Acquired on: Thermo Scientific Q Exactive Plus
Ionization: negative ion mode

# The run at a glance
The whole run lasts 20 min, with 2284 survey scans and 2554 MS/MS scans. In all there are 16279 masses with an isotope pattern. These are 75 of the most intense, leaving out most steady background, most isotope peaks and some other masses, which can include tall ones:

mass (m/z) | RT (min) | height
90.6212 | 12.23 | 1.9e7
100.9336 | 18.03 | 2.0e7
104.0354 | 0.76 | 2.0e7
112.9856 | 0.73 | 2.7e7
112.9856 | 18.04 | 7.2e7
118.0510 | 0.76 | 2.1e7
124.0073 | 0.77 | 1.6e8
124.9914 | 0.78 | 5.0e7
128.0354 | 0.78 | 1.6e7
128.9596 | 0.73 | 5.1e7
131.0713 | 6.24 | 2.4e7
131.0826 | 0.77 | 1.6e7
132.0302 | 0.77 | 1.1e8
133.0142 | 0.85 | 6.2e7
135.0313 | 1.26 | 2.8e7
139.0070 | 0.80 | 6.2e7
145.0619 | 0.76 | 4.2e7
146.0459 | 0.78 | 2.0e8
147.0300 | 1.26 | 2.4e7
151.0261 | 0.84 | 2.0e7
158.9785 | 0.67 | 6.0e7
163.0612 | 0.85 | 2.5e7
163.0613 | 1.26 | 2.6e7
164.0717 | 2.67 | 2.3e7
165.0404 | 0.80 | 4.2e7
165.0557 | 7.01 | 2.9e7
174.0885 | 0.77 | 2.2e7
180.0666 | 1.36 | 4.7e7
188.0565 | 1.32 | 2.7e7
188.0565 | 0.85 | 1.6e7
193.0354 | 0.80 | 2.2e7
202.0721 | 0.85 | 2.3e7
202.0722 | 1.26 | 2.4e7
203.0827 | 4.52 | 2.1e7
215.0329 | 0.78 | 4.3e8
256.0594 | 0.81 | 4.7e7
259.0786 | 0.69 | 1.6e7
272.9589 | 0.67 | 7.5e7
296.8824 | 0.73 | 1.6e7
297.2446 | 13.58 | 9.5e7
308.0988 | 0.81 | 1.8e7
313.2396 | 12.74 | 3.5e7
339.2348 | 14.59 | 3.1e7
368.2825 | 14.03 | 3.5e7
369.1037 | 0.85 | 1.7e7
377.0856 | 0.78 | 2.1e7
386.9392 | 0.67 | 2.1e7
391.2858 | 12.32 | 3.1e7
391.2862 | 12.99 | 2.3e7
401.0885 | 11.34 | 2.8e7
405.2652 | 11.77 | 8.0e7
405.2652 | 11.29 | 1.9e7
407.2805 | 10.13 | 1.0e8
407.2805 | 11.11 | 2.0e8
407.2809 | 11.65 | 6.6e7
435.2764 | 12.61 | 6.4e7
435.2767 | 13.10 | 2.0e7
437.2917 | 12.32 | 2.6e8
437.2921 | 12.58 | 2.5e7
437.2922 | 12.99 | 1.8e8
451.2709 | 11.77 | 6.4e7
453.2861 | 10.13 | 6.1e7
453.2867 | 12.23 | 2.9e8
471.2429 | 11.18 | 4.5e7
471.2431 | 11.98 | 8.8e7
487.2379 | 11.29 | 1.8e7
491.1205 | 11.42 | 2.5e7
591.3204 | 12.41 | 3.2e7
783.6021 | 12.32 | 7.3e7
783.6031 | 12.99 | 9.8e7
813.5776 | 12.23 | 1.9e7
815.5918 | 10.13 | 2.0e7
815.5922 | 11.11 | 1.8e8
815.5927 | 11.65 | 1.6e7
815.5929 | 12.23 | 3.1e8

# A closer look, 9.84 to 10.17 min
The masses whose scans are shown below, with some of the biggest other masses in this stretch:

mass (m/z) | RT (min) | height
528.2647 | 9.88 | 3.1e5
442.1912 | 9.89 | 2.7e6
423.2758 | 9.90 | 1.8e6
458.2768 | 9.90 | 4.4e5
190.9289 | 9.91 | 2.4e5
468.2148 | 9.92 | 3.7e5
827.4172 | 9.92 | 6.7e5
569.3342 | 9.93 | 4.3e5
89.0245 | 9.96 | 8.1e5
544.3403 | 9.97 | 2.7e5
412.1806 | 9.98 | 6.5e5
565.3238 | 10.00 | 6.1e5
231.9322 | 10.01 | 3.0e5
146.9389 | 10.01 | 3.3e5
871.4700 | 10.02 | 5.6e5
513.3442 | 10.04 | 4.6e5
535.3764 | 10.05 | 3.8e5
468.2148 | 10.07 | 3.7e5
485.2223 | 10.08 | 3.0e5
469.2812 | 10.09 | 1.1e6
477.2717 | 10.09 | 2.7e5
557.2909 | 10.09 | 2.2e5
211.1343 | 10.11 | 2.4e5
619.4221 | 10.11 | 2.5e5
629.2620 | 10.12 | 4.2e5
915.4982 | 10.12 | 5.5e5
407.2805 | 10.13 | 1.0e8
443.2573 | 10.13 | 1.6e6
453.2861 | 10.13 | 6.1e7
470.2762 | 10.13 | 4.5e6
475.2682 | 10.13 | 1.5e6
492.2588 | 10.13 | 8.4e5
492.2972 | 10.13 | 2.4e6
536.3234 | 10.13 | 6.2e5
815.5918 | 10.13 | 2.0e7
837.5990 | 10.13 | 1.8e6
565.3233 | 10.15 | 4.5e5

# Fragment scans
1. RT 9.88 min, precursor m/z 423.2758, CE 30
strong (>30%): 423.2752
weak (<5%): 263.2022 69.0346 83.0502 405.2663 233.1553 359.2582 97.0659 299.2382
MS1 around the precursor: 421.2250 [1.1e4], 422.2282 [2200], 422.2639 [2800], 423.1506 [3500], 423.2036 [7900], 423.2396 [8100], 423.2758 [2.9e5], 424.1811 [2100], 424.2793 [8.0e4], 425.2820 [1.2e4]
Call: Ion C24H39O6-, likely [M-H]- of C24H40O6; structure open. Estimated probability 0.95. Class: Steroids and steroid derivatives.
Chance of each structure for C24H40O6 [M-H]-: CC(CC(O)C(=O)O)C1CC(O)C2C3C(O)CC4CC(O)CCC4(C)C3CCC12C 0.19 | CC(CCC(=O)O)C1(O)CCC2C3C(O)CC4CC(O)CCC4(C)C3CC(O)C21C 0.08 | CC(CC(O)C(=O)O)C1(O)CCC2C3C(O)CC4CC(O)CCC4(C)C3CCC21C 0.06 | CC(CCC(=O)O)C1CCC2C3C(O)C(O)C4CC(O)CCC4(C)C3CC(O)C12C 0.06 | alpha-Phocaecholic acid, CC(CC(O)C(=O)O)C1CCC2C3C(O)CC4CC(O)CCC4(C)C3CC(O)C12C 0.05 | other 0.56
Fragment ions: 423.2752 C24H39O6- precursor | 405.2663 C24H37O5- (loss of H2O) | 359.2582 C23H35O3- (loss of CH2O2 + H2O) | 299.2382 C21H31O- | 263.2022 C17H27O2- | 233.1553 C15H21O2- | 97.0659 C6H9O- | 83.0502 C5H7O- | 69.0346 C4H5O-

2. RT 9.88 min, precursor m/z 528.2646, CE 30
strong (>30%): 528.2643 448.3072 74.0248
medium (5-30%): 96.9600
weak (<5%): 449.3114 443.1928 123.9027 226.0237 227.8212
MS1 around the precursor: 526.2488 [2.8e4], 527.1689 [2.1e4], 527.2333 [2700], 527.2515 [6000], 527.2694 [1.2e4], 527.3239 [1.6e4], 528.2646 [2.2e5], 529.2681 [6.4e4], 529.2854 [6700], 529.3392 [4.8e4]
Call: [M-H]- of C26H43NO8S; a weak lead is CC(CCC(=O)NCC(=O)O)C1CCC2C3C(O)CC4CC(OS(=O)(=O)O)CCC4(C)C3CCC12C or something close to it. Estimated probability 0.51.
Chance of each structure for C26H43NO8S [M-H]-: CC(CCC(=O)NCC(=O)O)C1CCC2C3C(O)CC4CC(OS(=O)(=O)O)CCC4(C)C3CCC12C 0.15 | glycochenodeoxycholic acid 7-sulfate, CC(CCC(=O)NCC(=O)O)C1CCC2C3C(OS(=O)(=O)O)CC4CC(O)CCC4(C)C3CCC12C 0.12 | glycodeoxycholic acid 3-sulfate, CC(CCC(=O)NCC(=O)O)C1CCC2C3CCC4CC(OS(=O)(=O)O)CCC4(C)C3CC(O)C12C 0.05 | other 0.68
Fragment ions: 528.2643 C26H42NO8S- precursor | 448.3072 C26H42NO5- (loss of SO3) | 96.9600 HO4S- | 74.0248 C2H4NO2-

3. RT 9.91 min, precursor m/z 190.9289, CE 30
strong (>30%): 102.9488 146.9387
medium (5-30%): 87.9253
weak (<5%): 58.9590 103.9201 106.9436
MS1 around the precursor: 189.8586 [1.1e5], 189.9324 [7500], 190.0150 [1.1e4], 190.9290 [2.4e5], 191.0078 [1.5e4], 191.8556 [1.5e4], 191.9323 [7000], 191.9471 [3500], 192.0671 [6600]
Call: Likely inorganic or metal-containing ion. Estimated probability 0.80.

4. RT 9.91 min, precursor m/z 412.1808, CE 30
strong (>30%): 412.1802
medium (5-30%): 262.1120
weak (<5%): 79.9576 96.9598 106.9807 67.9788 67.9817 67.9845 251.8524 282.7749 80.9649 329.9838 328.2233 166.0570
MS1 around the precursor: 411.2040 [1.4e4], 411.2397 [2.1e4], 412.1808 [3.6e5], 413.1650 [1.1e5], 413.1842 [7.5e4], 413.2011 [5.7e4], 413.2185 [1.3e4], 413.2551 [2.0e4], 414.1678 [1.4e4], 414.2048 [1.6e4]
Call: Tentative composition C20H30NO6S-. Estimated probability 0.52.
Chance of each structure for C20H31NO6S [M-H]-: Cc1c(O)cc2c(c1C)OC(C)(CCCC(C)C(=O)NCCS(=O)(=O)O)CC2 (in silico) 0.15 | other 0.85
Fragment ions: 412.1802 C20H30NO6S- precursor | 262.1120 C11H20NO4S- | 106.9807 C2H3O3S- | 96.9598 HO4S-

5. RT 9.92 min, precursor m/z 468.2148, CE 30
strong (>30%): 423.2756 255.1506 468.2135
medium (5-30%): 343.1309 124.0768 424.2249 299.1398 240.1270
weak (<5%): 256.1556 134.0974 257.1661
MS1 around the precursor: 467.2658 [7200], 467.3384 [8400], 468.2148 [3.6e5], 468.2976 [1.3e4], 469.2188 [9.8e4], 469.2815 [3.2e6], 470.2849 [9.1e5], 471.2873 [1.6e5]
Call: Ion C25H30N3O6-, likely [M-H]- of C25H31N3O6; structure open. Much of the strong signal is not assigned to this ion.

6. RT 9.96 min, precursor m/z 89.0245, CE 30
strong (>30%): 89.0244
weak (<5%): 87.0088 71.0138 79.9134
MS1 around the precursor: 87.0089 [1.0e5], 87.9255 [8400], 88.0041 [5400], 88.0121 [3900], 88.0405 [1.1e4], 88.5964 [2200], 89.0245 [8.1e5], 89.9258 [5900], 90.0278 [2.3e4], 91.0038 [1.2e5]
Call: Composition C3H5O3-; not identified further. Possibly formed in the source.

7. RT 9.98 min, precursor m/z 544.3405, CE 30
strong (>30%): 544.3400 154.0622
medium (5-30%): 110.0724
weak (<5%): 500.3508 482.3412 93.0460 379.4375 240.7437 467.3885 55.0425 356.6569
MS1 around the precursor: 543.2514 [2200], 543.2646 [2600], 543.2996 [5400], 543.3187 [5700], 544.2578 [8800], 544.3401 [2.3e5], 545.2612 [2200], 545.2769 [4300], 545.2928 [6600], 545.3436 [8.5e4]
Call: Level 2: His-CA | C30H47N3O6 | [M-H]- | CC(CCC(=O)NC(Cc1c[nH]cn1)C(=O)O)C1CCC2C3C(O)CC4CC(O)CCC4(C)C3CC(O)C12C The isomer His-bMCA (CC(CCC(=O)NC(Cc1c[nH]cn1)C(=O)O)C1CCC2C3C(O)C(O)C4CC(O)CCC4(C)C3CCC12C) fits about as well.
Fragment ions: 544.3400 C30H46N3O6- precursor | 500.3508 C29H46N3O4- (loss of CO2) | 154.0622 C6H8N3O2- | 110.0724 C5H8N3- | 93.0460 C5H5N2-

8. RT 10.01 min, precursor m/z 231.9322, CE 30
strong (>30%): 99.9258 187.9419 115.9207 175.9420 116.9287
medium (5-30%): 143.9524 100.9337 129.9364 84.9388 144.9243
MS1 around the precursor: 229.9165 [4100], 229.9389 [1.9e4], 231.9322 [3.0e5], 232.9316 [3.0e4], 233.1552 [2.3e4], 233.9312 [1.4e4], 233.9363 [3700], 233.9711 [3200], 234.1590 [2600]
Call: Likely inorganic or metal-containing ion. Estimated probability 0.80.

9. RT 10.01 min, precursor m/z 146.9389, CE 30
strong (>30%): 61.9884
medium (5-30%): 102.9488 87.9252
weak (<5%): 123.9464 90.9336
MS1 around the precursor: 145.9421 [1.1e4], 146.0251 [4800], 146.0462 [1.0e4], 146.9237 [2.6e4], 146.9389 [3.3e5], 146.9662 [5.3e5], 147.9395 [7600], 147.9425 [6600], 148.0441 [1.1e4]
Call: Likely inorganic or metal-containing ion. Estimated probability 0.80. The spectrum may be mixed.

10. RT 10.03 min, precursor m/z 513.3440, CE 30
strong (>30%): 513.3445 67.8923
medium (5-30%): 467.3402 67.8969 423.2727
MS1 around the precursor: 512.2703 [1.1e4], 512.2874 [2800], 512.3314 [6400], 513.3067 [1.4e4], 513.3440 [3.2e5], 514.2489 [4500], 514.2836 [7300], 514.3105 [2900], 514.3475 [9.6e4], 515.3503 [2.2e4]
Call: Tentative composition C28H49O8-. A better scan would help confirm this.

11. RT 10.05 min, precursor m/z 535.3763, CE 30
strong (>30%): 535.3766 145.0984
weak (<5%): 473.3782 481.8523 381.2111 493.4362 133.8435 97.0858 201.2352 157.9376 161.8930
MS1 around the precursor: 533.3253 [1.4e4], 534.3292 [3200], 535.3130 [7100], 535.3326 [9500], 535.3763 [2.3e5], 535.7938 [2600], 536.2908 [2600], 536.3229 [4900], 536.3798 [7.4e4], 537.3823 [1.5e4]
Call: Ion C30H51N2O6-, likely [M-H]- of C30H52N2O6; structure open. Estimated probability 0.80.
Chance of each structure for C30H52N2O6 [M-H]-: Lys-CA, CC(CCC(=O)NC(CCCCN)C(=O)O)C1CCC2C3C(O)CC4CC(O)CCC4(C)C3CC(O)C12C 0.23 | CC12CCC(O)CC1CC(O)C1C2CCC2(C)C(C(CO)CCC(=O)NC(CCCCN)C(=O)O)CCC12 (in silico) 0.03 | other 0.74
Fragment ions: 535.3766 C30H51N2O6- precursor | 145.0984 C6H13N2O2-

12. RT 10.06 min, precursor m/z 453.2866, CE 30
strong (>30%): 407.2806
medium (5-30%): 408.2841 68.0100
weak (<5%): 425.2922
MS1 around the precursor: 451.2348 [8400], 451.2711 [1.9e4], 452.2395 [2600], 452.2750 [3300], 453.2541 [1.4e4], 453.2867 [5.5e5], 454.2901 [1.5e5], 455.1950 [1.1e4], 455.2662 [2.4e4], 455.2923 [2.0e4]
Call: Composition C25H41O7-; not identified further. Estimated probability 0.99.
Fragment ions: 407.2806 C24H39O5- (loss of CH2O2)

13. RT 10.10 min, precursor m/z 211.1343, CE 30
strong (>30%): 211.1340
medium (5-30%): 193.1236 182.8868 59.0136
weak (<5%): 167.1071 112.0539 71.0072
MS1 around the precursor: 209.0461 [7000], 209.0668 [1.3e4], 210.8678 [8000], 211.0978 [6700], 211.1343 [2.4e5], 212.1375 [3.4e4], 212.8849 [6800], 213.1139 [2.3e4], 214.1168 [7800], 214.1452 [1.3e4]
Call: Composition C12H19O3-; not identified further. Estimated probability 0.97.
Fragment ions: 211.1340 C12H19O3- precursor | 193.1236 C12H17O2- (loss of H2O) | 167.1071 C10H15O2- (loss of C2H4O) | 59.0136 C2H3O2-

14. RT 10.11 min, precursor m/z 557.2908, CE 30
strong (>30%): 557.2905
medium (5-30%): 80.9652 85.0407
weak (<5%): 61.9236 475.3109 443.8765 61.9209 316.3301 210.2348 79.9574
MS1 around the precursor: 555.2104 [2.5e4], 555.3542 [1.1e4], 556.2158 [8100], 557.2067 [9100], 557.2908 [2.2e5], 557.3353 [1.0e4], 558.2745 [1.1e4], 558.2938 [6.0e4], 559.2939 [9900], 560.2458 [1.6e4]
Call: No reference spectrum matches. Tentative formulas, best first: C27H45N2O8S-, score 0.13.

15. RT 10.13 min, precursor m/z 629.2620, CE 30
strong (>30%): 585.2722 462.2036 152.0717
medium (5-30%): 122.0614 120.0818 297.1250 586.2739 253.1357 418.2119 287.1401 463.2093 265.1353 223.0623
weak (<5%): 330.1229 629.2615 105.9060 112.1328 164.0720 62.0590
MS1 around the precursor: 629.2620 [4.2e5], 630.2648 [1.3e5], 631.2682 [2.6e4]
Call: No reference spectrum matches. Tentative formulas, best first: C34H37N4O8-, score 0.13. Neutral losses: CO2 to 585.2722.

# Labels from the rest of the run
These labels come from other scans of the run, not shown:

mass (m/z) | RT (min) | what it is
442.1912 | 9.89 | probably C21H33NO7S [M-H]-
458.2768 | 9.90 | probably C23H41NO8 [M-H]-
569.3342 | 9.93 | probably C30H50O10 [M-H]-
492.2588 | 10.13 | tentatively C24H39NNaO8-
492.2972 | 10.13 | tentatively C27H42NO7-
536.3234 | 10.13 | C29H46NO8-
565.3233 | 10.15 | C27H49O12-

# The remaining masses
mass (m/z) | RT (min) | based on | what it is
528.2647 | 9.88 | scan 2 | tentatively CC(CCC(=O)NCC(=O)O)C1CCC2C3C(O)CC4CC(OS(=O)(=O)O)CCC4(C)C3CCC12C or an isomer, C26H43NO8S [M-H]-
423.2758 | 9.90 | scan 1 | probably C24H40O6 [M-H]-
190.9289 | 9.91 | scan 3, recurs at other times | probably an inorganic or metal-containing ion (perhaps background, or a peak's tail)
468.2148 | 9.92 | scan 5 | probably C25H31N3O6 [M-H]- (the spectrum may be mixed)
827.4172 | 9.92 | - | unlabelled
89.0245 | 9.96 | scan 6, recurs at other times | probably C3H5O3- (perhaps background, or a peak's tail)
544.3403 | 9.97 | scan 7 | putatively His-CA or an isomer, C30H47N3O6 [M-H]-
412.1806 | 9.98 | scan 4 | tentatively C20H30NO6S-
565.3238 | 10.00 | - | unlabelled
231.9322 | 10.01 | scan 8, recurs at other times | probably an inorganic or metal-containing ion (perhaps background, or a peak's tail)
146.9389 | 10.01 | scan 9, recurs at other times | probably an inorganic or metal-containing ion (perhaps background, or a peak's tail)
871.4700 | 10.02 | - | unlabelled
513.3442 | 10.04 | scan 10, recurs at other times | tentatively C28H49O8- (perhaps background, or a peak's tail)
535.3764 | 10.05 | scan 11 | probably C30H52N2O6 [M-H]-
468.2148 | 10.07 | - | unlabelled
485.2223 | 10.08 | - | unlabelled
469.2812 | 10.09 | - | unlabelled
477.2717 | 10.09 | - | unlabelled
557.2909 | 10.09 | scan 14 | unlabelled
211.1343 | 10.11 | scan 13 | C12H19O3-
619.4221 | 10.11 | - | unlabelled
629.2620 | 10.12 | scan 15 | unlabelled
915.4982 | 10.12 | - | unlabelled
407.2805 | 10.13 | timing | probably [M-H]- of the molecule that gives 453.2861 (C24H40O5)
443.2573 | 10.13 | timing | probably [M+Cl]- of the molecule that gives 453.2861 (C24H40O5)
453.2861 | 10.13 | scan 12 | C25H41O7-, which with 407.2805, 443.2573, 470.2762 and 475.2682 fits [M+HCOO]- of C24H40O5
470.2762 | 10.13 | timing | probably [M+NO3]- of the molecule that gives 453.2861 (C24H40O5)
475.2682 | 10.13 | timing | probably [M-H+HCOONa]- of the molecule that gives 453.2861 (C24H40O5)
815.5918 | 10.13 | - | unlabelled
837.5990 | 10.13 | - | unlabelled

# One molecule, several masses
- At 10.13 min, 5 masses probably come from one molecule, C24H40O5: 453.2861 [M+HCOO]-, 407.2805 [M-H]-, 443.2573 [M+Cl]-, 470.2762 [M+NO3]- and 475.2682 [M-H+HCOONa]-.